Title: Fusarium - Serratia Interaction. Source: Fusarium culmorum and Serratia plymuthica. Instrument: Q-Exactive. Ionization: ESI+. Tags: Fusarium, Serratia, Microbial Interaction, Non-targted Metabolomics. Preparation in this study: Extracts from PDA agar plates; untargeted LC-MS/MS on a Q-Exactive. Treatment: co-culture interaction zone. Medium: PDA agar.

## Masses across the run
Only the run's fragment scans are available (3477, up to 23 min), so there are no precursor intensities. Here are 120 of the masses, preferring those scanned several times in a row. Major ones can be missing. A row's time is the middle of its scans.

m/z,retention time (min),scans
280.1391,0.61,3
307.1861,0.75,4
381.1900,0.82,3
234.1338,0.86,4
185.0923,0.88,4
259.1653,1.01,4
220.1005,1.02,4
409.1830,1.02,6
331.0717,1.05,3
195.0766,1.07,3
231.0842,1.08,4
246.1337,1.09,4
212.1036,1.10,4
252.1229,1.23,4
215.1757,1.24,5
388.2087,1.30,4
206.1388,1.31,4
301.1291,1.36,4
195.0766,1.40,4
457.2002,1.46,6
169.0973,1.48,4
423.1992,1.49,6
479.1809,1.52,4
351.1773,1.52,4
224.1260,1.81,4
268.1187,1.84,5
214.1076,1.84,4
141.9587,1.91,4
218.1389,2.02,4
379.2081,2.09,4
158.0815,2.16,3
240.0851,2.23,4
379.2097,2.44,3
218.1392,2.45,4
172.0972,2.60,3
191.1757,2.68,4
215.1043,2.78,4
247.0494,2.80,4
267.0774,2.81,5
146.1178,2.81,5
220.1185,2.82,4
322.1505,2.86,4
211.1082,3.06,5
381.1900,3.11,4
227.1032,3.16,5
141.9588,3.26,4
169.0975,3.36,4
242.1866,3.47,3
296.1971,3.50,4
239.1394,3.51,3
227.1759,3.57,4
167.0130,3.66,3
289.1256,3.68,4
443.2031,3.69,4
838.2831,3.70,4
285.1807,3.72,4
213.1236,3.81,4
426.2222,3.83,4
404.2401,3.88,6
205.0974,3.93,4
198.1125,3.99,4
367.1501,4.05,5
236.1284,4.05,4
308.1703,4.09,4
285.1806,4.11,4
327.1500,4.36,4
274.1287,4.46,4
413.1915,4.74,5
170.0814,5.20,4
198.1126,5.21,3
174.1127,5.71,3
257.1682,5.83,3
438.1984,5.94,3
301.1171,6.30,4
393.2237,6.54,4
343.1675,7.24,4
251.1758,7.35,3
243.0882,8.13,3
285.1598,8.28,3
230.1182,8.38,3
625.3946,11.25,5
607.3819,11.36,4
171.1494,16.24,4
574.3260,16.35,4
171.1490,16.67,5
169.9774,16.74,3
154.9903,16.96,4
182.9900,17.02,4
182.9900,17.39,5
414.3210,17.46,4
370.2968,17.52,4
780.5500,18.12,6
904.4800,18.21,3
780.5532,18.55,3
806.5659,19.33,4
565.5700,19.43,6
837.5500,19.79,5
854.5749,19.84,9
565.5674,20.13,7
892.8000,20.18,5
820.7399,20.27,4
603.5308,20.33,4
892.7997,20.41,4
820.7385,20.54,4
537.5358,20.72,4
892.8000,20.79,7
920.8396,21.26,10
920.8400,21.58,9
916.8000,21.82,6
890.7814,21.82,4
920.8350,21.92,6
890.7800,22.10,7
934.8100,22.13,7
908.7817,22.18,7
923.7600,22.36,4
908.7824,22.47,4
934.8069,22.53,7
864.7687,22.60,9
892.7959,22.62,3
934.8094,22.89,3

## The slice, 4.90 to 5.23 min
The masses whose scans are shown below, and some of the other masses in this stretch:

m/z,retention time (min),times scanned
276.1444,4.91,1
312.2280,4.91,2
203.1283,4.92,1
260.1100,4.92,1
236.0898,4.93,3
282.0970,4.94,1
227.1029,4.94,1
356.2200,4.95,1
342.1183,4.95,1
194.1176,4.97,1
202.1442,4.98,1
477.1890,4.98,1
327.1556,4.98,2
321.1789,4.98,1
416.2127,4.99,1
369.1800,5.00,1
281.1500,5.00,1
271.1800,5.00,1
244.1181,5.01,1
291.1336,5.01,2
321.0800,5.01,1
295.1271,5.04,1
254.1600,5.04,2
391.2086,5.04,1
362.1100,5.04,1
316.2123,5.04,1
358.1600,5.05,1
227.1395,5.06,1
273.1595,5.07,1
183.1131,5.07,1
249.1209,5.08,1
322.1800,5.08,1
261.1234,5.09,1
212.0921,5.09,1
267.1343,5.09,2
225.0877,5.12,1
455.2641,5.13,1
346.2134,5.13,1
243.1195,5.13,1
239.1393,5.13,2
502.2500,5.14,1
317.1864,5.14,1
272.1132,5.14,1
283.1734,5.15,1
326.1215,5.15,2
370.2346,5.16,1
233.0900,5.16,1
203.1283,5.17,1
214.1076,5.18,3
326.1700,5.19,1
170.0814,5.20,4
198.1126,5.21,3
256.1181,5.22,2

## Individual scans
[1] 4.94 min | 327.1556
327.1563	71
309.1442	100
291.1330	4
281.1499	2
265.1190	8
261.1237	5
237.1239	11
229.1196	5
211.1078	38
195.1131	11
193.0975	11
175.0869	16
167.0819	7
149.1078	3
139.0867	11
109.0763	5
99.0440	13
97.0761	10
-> Composition C15H23N2O6+; not identified further. Estimated probability 0.94.
Annotated peaks: 97.0761 C5H9N2+; 99.0440 C5H7O2+; 109.0763 C6H9N2+; 139.0867 C7H11N2O+ (C8H12O5 lost); 167.0819 C8H11N2O2+ (C7H12O4 lost); 175.0869 C10H11N2O+ (C5H12O5 lost); 193.0975 C10H13N2O2+ (C5H10O4 lost); 195.1131 C10H15N2O2+ (C5H8O4 lost); 211.1078 C10H15N2O3+ (C5H8O3 lost); 229.1196 C10H17N2O4+ (C5H6O2 lost); 237.1239 C12H17N2O3+ (C3H6O3 lost); 261.1237 C14H17N2O3+; 265.1190 C13H17N2O4+ (C2H6O2 lost); 309.1442 C15H21N2O5+ (H2O lost); 327.1563 C15H23N2O6+ (precursor)

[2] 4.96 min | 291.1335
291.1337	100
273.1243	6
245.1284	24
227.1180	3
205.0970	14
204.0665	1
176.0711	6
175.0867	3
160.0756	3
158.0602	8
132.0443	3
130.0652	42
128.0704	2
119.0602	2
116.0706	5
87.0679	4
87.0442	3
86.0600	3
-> Ion C15H19N2O4+, likely [M+H]+ of C15H18N2O4; structure open. Estimated probability 0.91. Class: Carboxylic acids and derivatives.
Annotated peaks: 86.0600 C4H8NO+; 87.0442 C4H7O2+; 116.0706 C5H10NO2+ (C10H9NO2 lost); 119.0602 C7H7N2+ (C8H12O4 lost); 128.0704 C6H10NO2+ (C9H9NO2 lost); 130.0652 C9H8N+ (C6H11NO4 lost); 132.0443 C8H6NO+ (C7H13NO3 lost); 158.0602 C10H8NO+ (C5H11NO3 lost); 160.0756 C10H10NO+ (C5H9NO3 lost); 175.0867 C10H11N2O+ (C5H8O3 lost); 176.0711 C10H10NO2+ (C5H9NO2 lost); 205.0970 C11H13N2O2+ (C4H6O2 lost); 227.1180 C14H15N2O+ (CH2O2 + H2O lost); 245.1284 C14H17N2O2+ (CH2O2 lost); 273.1243 C15H17N2O3+ (H2O lost); 291.1337 C15H19N2O4+ (precursor)

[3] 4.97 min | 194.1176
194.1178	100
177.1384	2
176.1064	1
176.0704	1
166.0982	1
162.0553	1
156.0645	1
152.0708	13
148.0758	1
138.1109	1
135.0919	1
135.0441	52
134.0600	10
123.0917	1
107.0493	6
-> Composition C11H16NO2+; not identified further. Estimated probability 1.00.
Annotated peaks: 107.0493 C7H7O+ (C4H9NO lost); 134.0600 C8H8NO+ (C3H8O lost); 135.0441 C8H7O2+ (C3H9N lost); 152.0708 C8H10NO2+ (C3H6 lost); 194.1178 C11H16NO2+ (precursor)

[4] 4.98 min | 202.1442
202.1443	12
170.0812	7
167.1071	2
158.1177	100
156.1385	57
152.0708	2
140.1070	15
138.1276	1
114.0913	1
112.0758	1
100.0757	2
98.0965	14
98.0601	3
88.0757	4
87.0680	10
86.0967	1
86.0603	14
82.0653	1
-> Ion C10H20NO3+, likely [M+H]+ of C10H19NO3; structure open. Estimated probability 0.99.
Candidates for C10H19NO3 [M+H]+, with the chance of each: CC(=O)C(C)NC(CC(C)C)C(=O)O (in silico): 13%; none of these: 87%
Annotated peaks: 86.0603 C4H8NO+ (C6H12O2 lost); 98.0965 C6H12N+ (C4H8O3 lost); 140.1070 C8H14NO+ (C2H6O2 lost); 156.1385 C9H18NO+ (CH2O2 lost); 158.1177 C8H16NO2+ (C2H4O lost); 202.1443 C10H20NO3+ (precursor)

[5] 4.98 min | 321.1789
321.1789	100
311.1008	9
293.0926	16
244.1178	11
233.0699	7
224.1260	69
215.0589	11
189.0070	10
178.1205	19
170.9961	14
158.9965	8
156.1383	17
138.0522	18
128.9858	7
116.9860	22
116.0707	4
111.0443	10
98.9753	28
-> Best ion formula, uncertain: C15H26N2NaO4+. Estimated probability 0.82. Class: Carboxylic acids and derivatives.
Annotated peaks: 111.0443 C6H7O2+; 116.0707 C5H10NO2+; 138.0522 C5H9NNaO2+ (C10H17NO2 lost); 156.1383 C9H18NO+ (C6H8NNaO3 lost); 178.1205 C9H17NNaO+ (C6H9NO3 lost); 224.1260 C10H19NNaO3+ (C5H7NO lost); 321.1789 C15H26N2NaO4+ (precursor)

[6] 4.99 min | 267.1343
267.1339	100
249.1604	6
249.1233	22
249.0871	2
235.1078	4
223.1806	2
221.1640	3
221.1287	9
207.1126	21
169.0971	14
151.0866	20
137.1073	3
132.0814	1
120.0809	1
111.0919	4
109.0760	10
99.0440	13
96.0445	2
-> Composition C13H19N2O4+; not identified further. Estimated probability 0.98.
Annotated peaks: 96.0445 C5H6NO+ (C8H13NO3 lost); 99.0440 C5H7O2+ (C8H12N2O2 lost); 109.0760 C6H9N2+ (C7H10O4 lost); 111.0919 C6H11N2+ (C7H8O4 lost); 120.0809 C8H10N+ (C5H9NO4 lost); 137.1073 C8H13N2+ (C5H6O4 lost); 151.0866 C8H11N2O+ (C5H8O3 lost); 169.0971 C8H13N2O2+ (C5H6O2 lost); 207.1126 C11H15N2O2+ (C2H4O2 lost); 221.1287 C12H17N2O2+ (CH2O2 lost); 235.1078 C12H15N2O3+ (CH4O lost); 249.1233 C13H17N2O3+ (H2O lost); 267.1339 C13H19N2O4+ (precursor)

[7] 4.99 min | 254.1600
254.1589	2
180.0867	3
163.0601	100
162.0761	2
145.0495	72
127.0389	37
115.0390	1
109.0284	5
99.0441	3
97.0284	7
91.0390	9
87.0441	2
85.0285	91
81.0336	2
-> Ion C10H24NO6+, likely [M+NH4]+ of C10H20O6; structure open. Much of the strong signal is not assigned to this ion.

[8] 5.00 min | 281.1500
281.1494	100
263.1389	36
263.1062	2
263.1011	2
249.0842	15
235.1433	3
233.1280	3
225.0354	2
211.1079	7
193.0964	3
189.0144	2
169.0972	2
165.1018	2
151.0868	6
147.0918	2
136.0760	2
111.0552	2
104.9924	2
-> Ion C14H21N2O4+, likely [M+H]+ of C14H20N2O4; structure open. Estimated probability 0.83.
Annotated peaks: 111.0552 C5H7N2O+ (C9H14O3 lost); 136.0760 C8H10NO+ (C6H11NO3 lost); 147.0918 C9H11N2+ (C5H10O4 lost); 151.0868 C8H11N2O+ (C6H10O3 lost); 165.1018 C9H13N2O+ (C5H8O3 lost); 169.0972 C8H13N2O2+ (C6H8O2 lost); 193.0964 C10H13N2O2+ (C4H8O2 lost); 211.1079 C10H15N2O3+ (C4H6O lost); 233.1280 C13H17N2O2+ (CH4O2 lost); 235.1433 C13H19N2O2+ (CH2O2 lost); 263.1389 C14H19N2O3+ (H2O lost); 281.1494 C14H21N2O4+ (precursor)

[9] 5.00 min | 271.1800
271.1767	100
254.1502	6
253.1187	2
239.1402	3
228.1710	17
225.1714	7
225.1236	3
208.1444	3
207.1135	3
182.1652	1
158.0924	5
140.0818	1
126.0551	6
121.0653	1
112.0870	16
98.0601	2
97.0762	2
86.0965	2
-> Low-mass fragments fit 97.0762 C5H9N2+, 86.0965 C5H12N+.

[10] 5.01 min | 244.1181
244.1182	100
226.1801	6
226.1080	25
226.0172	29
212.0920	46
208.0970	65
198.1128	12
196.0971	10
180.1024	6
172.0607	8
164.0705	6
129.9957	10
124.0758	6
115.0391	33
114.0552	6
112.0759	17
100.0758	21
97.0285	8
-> Composition C11H18NO5+; not identified further. Estimated probability 0.98.
Annotated peaks: 97.0285 C5H5O2+ (C6H13NO3 lost); 100.0758 C5H10NO+ (C6H8O4 lost); 112.0759 C6H10NO+ (C5H8O4 lost); 114.0552 C5H8NO2+ (C6H10O3 lost); 115.0391 C5H7O3+ (C6H11NO2 lost); 124.0758 C7H10NO+ (C4H8O4 lost); 164.0705 C9H10NO2+; 172.0607 C7H10NO4+ (C4H8O lost); 180.1024 C10H14NO2+ (CH2O2 + H2O lost); 196.0971 C10H14NO3+ (CH4O2 lost); 198.1128 C10H16NO3+ (CH2O2 lost); 208.0970 C11H14NO3+ (2 H2O lost); 212.0920 C10H14NO4+ (CH4O lost); 226.1080 C11H16NO4+ (H2O lost); 244.1182 C11H18NO5+ (precursor)

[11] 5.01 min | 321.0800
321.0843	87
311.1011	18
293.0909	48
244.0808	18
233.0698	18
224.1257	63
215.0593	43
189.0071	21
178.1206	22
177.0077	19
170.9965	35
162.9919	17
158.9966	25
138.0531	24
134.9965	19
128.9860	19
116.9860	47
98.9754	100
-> Not annotated.

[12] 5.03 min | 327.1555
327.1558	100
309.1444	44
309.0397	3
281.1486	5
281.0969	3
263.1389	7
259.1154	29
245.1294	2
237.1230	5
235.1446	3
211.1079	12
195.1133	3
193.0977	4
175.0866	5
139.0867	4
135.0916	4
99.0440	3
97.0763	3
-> Best ion formula, uncertain: C15H23N2O6+. A better scan would help confirm this. Estimated probability 0.88.
Annotated peaks: 97.0763 C5H9N2+; 99.0440 C5H7O2+; 135.0916 C8H11N2+ (C7H12O6 lost); 139.0867 C7H11N2O+ (C8H12O5 lost); 175.0866 C10H11N2O+ (C5H12O5 lost); 193.0977 C10H13N2O2+ (C5H10O4 lost); 195.1133 C10H15N2O2+ (C5H8O4 lost); 211.1079 C10H15N2O3+ (C5H8O3 lost); 235.1446 C13H19N2O2+ (C2H4O4 lost); 237.1230 C12H17N2O3+ (C3H6O3 lost); 245.1294 C14H17N2O2+; 263.1389 C14H19N2O3+ (CH2O2 + H2O lost); 281.1486 C14H21N2O4+ (CH2O2 lost); 309.1444 C15H21N2O5+ (H2O lost); 327.1558 C15H23N2O6+ (precursor)

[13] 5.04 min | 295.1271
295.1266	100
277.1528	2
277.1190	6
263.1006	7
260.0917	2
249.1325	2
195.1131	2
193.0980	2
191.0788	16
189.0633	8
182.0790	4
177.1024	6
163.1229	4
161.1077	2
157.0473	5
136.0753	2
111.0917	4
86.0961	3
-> Best ion formula, uncertain: C12H20N2NaO5+. Estimated probability 0.57.
Annotated peaks: 86.0961 C5H12N+; 111.0917 C6H11N2+ (C6H9NaO5 lost); 136.0753 C8H10NO+ (C4H10NNaO4 lost); 157.0473 C5H10NaO4+ (C7H10N2O lost); 161.1077 C10H13N2+; 163.1229 C10H15N2+ (C2H5NaO5 lost); 177.1024 C10H13N2O+; 182.0790 C7H13NNaO3+ (C5H7NO2 lost); 189.0633 C8H10N2NaO2+ (C4H10O3 lost); 191.0788 C8H12N2NaO2+ (C4H8O3 lost); 193.0980 C10H13N2O2+; 195.1131 C10H15N2O2+ (C2H5NaO3 lost); 263.1006 C11H16N2NaO4+ (CH4O lost); 295.1266 C12H20N2NaO5+ (precursor)

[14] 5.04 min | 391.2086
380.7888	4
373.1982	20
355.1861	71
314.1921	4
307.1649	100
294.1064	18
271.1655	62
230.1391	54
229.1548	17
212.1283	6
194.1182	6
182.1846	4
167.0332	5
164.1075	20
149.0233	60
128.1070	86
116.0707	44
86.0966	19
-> Ion C17H31N2O8+, likely [M+H]+ of C17H30N2O8; structure open. Estimated probability 0.88. Class: Carboxylic acids and derivatives. A better scan would help confirm this.
Candidates for C17H30N2O8 [M+H]+, with the chance of each: CC(C)CC(NCC(=O)C(O)C(O)C(O)CO)C(=O)N1CCCC1C(=O)O (in silico): 12%; none of these: 88%
Annotated peaks: 86.0966 C5H12N+; 116.0707 C5H10NO2+; 128.1070 C7H14NO+; 149.0233 C8H5O3+; 164.1075 C10H14NO+; 167.0332 C8H7O4+; 194.1182 C11H16NO2+ (C6H15NO6 lost); 212.1283 C11H18NO3+ (C6H13NO5 lost); 229.1548 C11H21N2O3+ (C6H10O5 lost); 230.1391 C11H20NO4+ (C6H11NO4 lost); 271.1655 C13H23N2O4+ (C4H8O4 lost); 307.1649 C16H23N2O4+; 355.1861 C17H27N2O6+ (2 H2O lost); 373.1982 C17H29N2O7+ (H2O lost)

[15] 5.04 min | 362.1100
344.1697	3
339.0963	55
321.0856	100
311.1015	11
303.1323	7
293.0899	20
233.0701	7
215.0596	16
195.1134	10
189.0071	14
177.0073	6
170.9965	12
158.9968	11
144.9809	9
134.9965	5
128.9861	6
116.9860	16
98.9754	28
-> Reads as metal adduct ion. Estimated probability 0.66.

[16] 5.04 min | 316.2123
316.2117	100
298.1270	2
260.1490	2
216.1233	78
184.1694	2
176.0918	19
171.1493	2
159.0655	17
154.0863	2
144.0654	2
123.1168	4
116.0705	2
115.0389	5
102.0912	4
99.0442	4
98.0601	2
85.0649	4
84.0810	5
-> Tentatively COC(=O)CCC(=O)OCCN1C(C)(C)CC(O)CC1(C)C (C16H29NO5, [M+H]+). Estimated probability 0.66.
Candidates for C16H29NO5 [M+H]+, with the chance of each: COC(=O)CCC(=O)OCCN1C(C)(C)CC(O)CC1(C)C: 66%; C=C(CC(=O)OC)OOCCN1C(C)(C)CC(O)CC1(C)C: 6%; COC(=O)CCC(=O)OCCN1C(C)(C)CCC(O)C1(C)C: 3%; none of these: 25%
Annotated peaks: 84.0810 C5H10N+; 85.0649 C5H9O+; 99.0442 C5H7O2+; 102.0912 C5H12NO+; 115.0389 C5H7O3+; 123.1168 C9H15+ (C7H15NO5 lost); 159.0655 C7H11O4+ (C9H19NO lost); 176.0918 C7H14NO4+ (C9H16O lost); 216.1233 C10H18NO4+ (C6H12O lost); 316.2117 C16H30NO5+ (precursor)

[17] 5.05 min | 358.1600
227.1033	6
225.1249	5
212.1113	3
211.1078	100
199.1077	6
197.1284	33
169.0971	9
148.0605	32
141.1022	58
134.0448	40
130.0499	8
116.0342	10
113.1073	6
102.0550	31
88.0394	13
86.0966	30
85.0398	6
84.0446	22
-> Low-mass fragments fit 130.0499 C5H8NO3+, 116.0342 C4H6NO3+, 113.1073 C6H13N2+, 102.0550 C4H8NO2+, 88.0394 C3H6NO2+, 86.0966 C5H12N+, 85.0398 C3H5N2O+, 84.0446 C4H6NO+. Commonly read as 86.0966 (leucine or isoleucine immonium), 84.0446 (glutamate or glutamine fragment), though other structures fit. Formula candidates: C15H24N3O7+ 0.09.

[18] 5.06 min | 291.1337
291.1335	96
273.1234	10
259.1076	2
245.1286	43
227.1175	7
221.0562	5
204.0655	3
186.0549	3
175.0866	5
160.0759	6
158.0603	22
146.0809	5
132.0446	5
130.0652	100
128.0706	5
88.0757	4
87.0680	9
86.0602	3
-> Ion C15H19N2O4+, likely [M+H]+ of C15H18N2O4; structure open. Estimated probability 0.93. Class: Carboxylic acids and derivatives.
Annotated peaks: 88.0757 C4H10NO+; 128.0706 C6H10NO2+ (C9H9NO2 lost); 130.0652 C9H8N+ (C6H11NO4 lost); 132.0446 C8H6NO+ (C7H13NO3 lost); 146.0809 C6H12NO3+ (C9H7NO lost); 158.0603 C10H8NO+ (C5H11NO3 lost); 160.0759 C10H10NO+ (C5H9NO3 lost); 175.0866 C10H11N2O+ (C5H8O3 lost); 221.0562 C10H9N2O4+ (C5H10 lost); 227.1175 C14H15N2O+ (CH2O2 + H2O lost); 245.1286 C14H17N2O2+ (CH2O2 lost); 273.1234 C15H17N2O3+ (H2O lost); 291.1335 C15H19N2O4+ (precursor)

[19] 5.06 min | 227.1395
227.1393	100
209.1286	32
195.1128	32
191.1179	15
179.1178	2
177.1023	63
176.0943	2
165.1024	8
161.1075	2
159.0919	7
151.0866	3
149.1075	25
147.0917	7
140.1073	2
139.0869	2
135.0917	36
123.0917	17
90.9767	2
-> Ion C11H19N2O3+, likely [M+H]+ of C11H18N2O3; structure open. Estimated probability 0.74.
Annotated peaks: 123.0917 C7H11N2+ (C4H8O3 lost); 135.0917 C8H11N2+ (C3H8O3 lost); 147.0917 C9H11N2+; 149.1075 C9H13N2+ (C2H6O3 lost); 151.0866 C8H11N2O+ (C3H8O2 lost); 159.0919 C10H11N2+; 165.1024 C9H13N2O+ (C2H6O2 lost); 177.1023 C10H13N2O+; 191.1179 C11H15N2O+ (2 H2O lost); 195.1128 C10H15N2O2+ (CH4O lost); 209.1286 C11H17N2O2+ (H2O lost); 227.1393 C11H19N2O3+ (precursor)

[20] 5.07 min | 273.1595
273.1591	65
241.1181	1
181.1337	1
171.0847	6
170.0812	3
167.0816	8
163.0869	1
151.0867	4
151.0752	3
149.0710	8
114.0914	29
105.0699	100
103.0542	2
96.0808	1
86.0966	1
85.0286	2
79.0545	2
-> Formula candidates: C16H21N2O2+ 0.90. If right, neutral C16H20N2O2, [M+H]+. If C16H21N2O2+: assigned product ions: 167.0816 C8H11N2O2+, 151.0867 C8H11N2O+, 149.0710 C8H9N2O+, 114.0914 C6H12NO+, 105.0699 C8H9+.

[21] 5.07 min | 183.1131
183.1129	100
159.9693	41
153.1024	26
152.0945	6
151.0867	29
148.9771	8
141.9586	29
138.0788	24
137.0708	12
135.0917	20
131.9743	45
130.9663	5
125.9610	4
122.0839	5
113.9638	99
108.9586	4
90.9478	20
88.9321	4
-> Best ion formula, uncertain: C9H15N2O2+. This spectrum alone may not be enough to confirm it. Much of the strong signal is not assigned to this ion.

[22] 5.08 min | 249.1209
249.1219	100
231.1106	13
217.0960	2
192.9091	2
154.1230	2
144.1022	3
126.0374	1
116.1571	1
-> Comes out with scan 19, and together they fit one molecule, C11H18N2O3, as [M+H]+ there and [M+Na]+ here. That would make the ion C11H18N2NaO3+.
Annotated peaks: 144.1022 C7H14NO2+ (C4H4NNaO lost); 154.1230 C9H16NO+ (C2H2NNaO2 lost); 217.0960 C10H14N2NaO2+ (CH4O lost); 231.1106 C11H16N2NaO2+ (H2O lost); 249.1219 C11H18N2NaO3+ (precursor)

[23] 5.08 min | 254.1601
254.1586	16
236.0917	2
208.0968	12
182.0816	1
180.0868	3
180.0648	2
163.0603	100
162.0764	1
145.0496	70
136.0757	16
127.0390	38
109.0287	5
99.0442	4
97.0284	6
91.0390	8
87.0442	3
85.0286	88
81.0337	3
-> Ion C10H24NO6+, likely [M+NH4]+ of C10H20O6; structure open. Much of the strong signal is not assigned to this ion.

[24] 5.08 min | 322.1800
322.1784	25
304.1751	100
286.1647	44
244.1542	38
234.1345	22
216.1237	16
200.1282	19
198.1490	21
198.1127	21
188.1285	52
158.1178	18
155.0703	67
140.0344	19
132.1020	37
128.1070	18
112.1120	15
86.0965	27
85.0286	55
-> Low-mass fragments fit 158.1178 C8H16NO2+, 112.1120 C7H14N+, 86.0965 C5H12N+, 85.0286 C4H5O2+. Commonly read as 86.0965 (leucine or isoleucine immonium), though other structures fit.

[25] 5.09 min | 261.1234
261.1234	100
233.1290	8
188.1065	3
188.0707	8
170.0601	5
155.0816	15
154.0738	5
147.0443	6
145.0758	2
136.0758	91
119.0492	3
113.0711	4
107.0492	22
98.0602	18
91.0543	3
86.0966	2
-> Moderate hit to cyclo(tyrosyl-prolyl), O=C1C(Cc2ccc(O)cc2)N=C(O)C2CCCN12; C14H16N2O3 as [M+H]+. The formula is firmer than the structure. Belongs to Organic acids and derivatives / Carboxylic acids and derivatives.
Annotated peaks: 98.0602 C5H8NO+ (C9H9NO2 lost); 107.0492 C7H7O+ (C7H10N2O2 lost); 113.0711 C5H9N2O+ (C9H8O2 lost); 119.0492 C8H7O+ (C6H10N2O2 lost); 136.0758 C8H10NO+ (C6H7NO2 lost); 147.0443 C9H7O2+ (C5H10N2O lost); 155.0816 C7H11N2O2+ (C7H6O lost); 188.1065 C12H14NO+ (C2H3NO2 lost); 233.1290 C13H17N2O2+ (CO lost); 261.1234 C14H17N2O3+ (precursor)

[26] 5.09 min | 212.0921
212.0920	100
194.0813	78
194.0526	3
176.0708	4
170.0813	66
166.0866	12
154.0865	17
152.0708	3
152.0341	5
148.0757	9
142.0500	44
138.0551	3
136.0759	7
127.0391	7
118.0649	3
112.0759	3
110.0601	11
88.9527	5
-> Ion C10H14NO4+, likely [M+H]+ of C10H13NO4; structure open. Estimated probability 0.98.
Annotated peaks: 110.0601 C6H8NO+ (C4H6O3 lost); 127.0391 C6H7O3+ (C4H7NO lost); 136.0759 C8H10NO+ (C2H4O3 lost); 138.0551 C7H8NO2+ (C3H6O2 lost); 142.0500 C6H8NO3+ (C4H6O lost); 148.0757 C9H10NO+ (CH2O2 + H2O lost); 152.0341 C7H6NO3+ (C3H8O lost); 152.0708 C8H10NO2+ (C2H4O2 lost); 154.0865 C8H12NO2+ (C2H2O2 lost); 166.0866 C9H12NO2+ (CH2O2 lost); 170.0813 C8H12NO3+ (C2H2O lost); 176.0708 C10H10NO2+ (2 H2O lost); 194.0813 C10H12NO3+ (H2O lost); 212.0920 C10H14NO4+ (precursor)

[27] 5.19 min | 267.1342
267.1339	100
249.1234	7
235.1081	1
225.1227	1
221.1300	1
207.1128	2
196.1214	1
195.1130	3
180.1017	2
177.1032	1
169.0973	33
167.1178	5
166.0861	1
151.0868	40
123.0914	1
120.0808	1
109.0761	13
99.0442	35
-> Composition C13H19N2O4+; not identified further. Estimated probability 0.98.
Annotated peaks: 99.0442 C5H7O2+ (C8H12N2O2 lost); 109.0761 C6H9N2+ (C7H10O4 lost); 151.0868 C8H11N2O+ (C5H8O3 lost); 167.1178 C9H15N2O+ (C4H4O3 lost); 169.0973 C8H13N2O2+ (C5H6O2 lost); 180.1017 C10H14NO2+ (C3H5NO2 lost); 195.1130 C10H15N2O2+ (C3H4O2 lost); 207.1128 C11H15N2O2+ (C2H4O2 lost); 249.1234 C13H17N2O3+ (H2O lost); 267.1339 C13H19N2O4+ (precursor)

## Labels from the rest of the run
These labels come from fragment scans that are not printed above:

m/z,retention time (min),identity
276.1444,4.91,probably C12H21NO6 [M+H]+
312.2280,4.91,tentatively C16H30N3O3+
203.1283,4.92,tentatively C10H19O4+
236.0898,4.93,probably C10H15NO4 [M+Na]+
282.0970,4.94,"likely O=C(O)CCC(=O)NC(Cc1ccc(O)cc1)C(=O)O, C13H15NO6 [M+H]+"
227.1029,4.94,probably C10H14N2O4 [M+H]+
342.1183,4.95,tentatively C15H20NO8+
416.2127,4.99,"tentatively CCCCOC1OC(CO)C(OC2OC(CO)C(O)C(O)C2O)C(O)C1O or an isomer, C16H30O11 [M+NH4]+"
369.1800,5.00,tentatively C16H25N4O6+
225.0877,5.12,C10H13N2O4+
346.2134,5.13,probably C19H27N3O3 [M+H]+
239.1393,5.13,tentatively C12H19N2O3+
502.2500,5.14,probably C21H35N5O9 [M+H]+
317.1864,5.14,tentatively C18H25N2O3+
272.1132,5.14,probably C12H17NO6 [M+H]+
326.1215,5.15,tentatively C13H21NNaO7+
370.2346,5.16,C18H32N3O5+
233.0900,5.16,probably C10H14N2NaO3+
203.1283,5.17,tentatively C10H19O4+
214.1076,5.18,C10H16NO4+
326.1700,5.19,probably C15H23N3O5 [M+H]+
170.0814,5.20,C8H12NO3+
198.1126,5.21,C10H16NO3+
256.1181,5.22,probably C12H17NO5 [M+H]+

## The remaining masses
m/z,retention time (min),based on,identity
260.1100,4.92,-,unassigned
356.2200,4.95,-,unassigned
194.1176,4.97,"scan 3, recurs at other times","C11H16NO2+ (perhaps background, or a peak's tail)"
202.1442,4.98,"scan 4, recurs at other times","probably C10H19NO3 [M+H]+ (perhaps background, or a peak's tail)"
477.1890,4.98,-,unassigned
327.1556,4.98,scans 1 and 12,C15H23N2O6+
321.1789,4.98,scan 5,tentatively C15H26N2NaO4+
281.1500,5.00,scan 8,probably C14H20N2O4 [M+H]+
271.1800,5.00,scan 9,unassigned
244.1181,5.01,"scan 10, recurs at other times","C11H18NO5+ (perhaps background, or a peak's tail)"
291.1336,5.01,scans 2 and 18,probably C15H18N2O4 [M+H]+
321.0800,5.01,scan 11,unassigned
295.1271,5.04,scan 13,tentatively C12H20N2NaO5+
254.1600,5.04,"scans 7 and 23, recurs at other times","probably C10H20O6 [M+NH4]+ (the spectrum may be mixed) (perhaps background, or a peak's tail)"
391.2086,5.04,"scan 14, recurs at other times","probably C17H30N2O8 [M+H]+ (perhaps background, or a peak's tail)"
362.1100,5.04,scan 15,probably a metal adduct ion
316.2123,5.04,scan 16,"tentatively COC(=O)CCC(=O)OCCN1C(C)(C)CC(O)CC1(C)C, C16H29NO5 [M+H]+, usually a lab contaminant"
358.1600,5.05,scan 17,unassigned
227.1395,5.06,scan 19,probably C11H18N2O3 [M+H]+
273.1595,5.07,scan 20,unassigned
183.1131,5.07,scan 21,tentatively C9H15N2O2+ (the spectrum may be mixed)
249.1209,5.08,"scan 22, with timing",probably [M+Na]+ of the molecule that gives 227.1395 (C11H18N2O3)
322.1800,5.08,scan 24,unassigned
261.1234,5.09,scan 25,"tentatively cyclo(tyrosyl-prolyl) or an isomer, C14H16N2O3 [M+H]+"
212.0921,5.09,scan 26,probably C10H13NO4 [M+H]+
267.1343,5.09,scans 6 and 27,C13H19N2O4+
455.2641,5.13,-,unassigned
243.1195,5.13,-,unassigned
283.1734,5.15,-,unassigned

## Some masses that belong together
- At 5.06 min, 2 masses probably come from one molecule, C11H18N2O3: 227.1395 [M+H]+ and 249.1209 [M+Na]+.